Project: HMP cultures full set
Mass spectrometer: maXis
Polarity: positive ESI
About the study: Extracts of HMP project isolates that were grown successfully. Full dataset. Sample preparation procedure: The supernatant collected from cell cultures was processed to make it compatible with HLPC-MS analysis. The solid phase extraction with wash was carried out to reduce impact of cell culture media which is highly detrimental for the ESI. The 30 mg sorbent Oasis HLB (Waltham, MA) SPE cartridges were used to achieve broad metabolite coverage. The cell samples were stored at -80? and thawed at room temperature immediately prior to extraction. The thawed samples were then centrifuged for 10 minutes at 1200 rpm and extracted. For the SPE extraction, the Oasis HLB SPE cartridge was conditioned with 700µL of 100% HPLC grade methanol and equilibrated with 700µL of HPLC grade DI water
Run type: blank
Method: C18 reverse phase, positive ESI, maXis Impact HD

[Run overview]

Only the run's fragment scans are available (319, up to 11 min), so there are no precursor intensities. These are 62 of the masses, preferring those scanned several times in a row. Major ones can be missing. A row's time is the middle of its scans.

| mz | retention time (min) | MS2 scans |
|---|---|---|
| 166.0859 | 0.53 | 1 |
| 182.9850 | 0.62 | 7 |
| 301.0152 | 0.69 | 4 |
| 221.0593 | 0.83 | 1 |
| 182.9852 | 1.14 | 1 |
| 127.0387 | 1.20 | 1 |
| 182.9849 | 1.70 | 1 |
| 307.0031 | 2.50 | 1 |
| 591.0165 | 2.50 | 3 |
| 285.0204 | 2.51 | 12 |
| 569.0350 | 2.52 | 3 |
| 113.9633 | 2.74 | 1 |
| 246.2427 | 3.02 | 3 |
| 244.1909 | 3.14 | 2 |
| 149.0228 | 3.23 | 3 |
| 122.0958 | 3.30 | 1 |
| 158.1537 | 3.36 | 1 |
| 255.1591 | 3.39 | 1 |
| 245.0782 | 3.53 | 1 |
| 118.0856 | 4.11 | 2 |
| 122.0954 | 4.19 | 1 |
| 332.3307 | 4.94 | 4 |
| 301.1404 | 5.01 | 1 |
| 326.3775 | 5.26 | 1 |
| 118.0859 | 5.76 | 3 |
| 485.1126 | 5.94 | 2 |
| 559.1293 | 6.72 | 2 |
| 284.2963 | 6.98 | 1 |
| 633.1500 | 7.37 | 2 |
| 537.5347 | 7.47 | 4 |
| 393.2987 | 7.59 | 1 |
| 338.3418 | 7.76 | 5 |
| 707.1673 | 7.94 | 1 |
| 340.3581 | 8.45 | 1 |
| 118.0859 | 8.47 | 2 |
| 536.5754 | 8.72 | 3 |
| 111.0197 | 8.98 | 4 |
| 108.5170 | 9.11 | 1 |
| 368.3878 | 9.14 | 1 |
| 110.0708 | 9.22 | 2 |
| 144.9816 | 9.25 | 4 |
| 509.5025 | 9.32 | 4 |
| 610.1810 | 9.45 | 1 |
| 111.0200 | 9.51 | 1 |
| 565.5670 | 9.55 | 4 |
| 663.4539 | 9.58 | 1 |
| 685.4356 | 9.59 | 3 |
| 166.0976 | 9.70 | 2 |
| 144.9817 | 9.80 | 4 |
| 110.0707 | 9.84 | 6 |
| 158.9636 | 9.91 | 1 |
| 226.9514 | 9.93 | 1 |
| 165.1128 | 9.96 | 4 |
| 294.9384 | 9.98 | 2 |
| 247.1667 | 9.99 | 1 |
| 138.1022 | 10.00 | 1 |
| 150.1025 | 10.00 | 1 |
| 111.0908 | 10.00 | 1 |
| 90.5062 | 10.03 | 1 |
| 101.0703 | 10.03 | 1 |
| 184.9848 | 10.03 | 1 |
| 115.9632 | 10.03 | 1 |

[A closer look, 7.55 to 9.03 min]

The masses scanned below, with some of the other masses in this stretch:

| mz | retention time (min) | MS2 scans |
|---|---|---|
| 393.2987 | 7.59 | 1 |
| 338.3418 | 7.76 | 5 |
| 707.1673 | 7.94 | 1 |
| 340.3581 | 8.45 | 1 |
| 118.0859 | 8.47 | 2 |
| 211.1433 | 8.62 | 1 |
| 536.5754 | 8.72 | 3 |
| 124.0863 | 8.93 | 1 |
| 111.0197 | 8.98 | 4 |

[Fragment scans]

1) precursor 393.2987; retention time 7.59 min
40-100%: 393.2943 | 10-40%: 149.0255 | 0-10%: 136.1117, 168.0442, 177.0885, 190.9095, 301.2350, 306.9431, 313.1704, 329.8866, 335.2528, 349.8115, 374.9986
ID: Tentative composition C22H42NaO4+. This scan alone may not settle the call.

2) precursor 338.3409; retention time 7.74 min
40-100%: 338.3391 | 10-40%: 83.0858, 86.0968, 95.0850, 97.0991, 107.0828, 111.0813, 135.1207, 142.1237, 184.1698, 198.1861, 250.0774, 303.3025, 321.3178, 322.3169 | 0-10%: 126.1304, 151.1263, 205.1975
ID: Composition C22H44NO+; not identified further.

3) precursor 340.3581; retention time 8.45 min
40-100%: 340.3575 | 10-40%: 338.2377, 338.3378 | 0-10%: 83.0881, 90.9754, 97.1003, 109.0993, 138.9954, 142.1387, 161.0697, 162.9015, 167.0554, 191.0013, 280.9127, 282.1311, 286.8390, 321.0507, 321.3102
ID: Tentative composition C22H46NO+. This scan alone may not settle the call.

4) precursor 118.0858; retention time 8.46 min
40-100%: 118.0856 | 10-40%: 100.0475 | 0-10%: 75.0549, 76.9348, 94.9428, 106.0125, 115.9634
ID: Tentative composition C5H12NO2+.

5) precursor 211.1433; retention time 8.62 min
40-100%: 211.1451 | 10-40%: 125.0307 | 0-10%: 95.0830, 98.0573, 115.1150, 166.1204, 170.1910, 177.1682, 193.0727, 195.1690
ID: Composition C11H19N2O2+; not identified further. This scan alone may not settle the call.

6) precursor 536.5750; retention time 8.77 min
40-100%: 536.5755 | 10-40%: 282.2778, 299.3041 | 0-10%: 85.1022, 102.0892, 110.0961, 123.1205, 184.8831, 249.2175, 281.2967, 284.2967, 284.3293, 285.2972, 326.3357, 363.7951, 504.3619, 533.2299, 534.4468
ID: Tentative composition C36H74NO+.

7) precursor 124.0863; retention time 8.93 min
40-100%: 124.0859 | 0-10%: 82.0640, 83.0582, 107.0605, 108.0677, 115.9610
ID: Composition C6H10N3+; not identified further. Estimated probability 1.00.
Annotated peaks: 82.0640 = C5H8N+ (loss of CH2N2); 107.0605 = C6H7N2+ (loss of NH3); 108.0677 = C6H8N2+•; 124.0859 = C6H10N3+ (precursor)

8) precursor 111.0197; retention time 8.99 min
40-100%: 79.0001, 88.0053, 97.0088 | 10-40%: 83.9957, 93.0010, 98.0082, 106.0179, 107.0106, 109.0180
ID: Tentative composition C2H8O3P+. This scan alone may not settle the call. Much of the strong signal is not assigned to this ion.

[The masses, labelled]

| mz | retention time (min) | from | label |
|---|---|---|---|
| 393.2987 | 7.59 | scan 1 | tentatively C22H42NaO4+ |
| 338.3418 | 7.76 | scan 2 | probably C22H44NO+ |
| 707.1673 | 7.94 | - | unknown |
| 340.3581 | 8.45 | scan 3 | tentatively C22H46NO+ |
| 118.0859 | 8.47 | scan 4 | tentatively C5H12NO2+ |
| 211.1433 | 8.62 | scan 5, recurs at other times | probably C11H19N2O2+ (perhaps background, or a peak's tail) |
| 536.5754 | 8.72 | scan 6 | tentatively C36H74NO+ |
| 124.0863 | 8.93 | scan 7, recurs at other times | C6H10N3+ (perhaps background, or a peak's tail) |
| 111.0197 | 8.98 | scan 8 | tentatively C2H8O3P+ (the spectrum may be mixed) |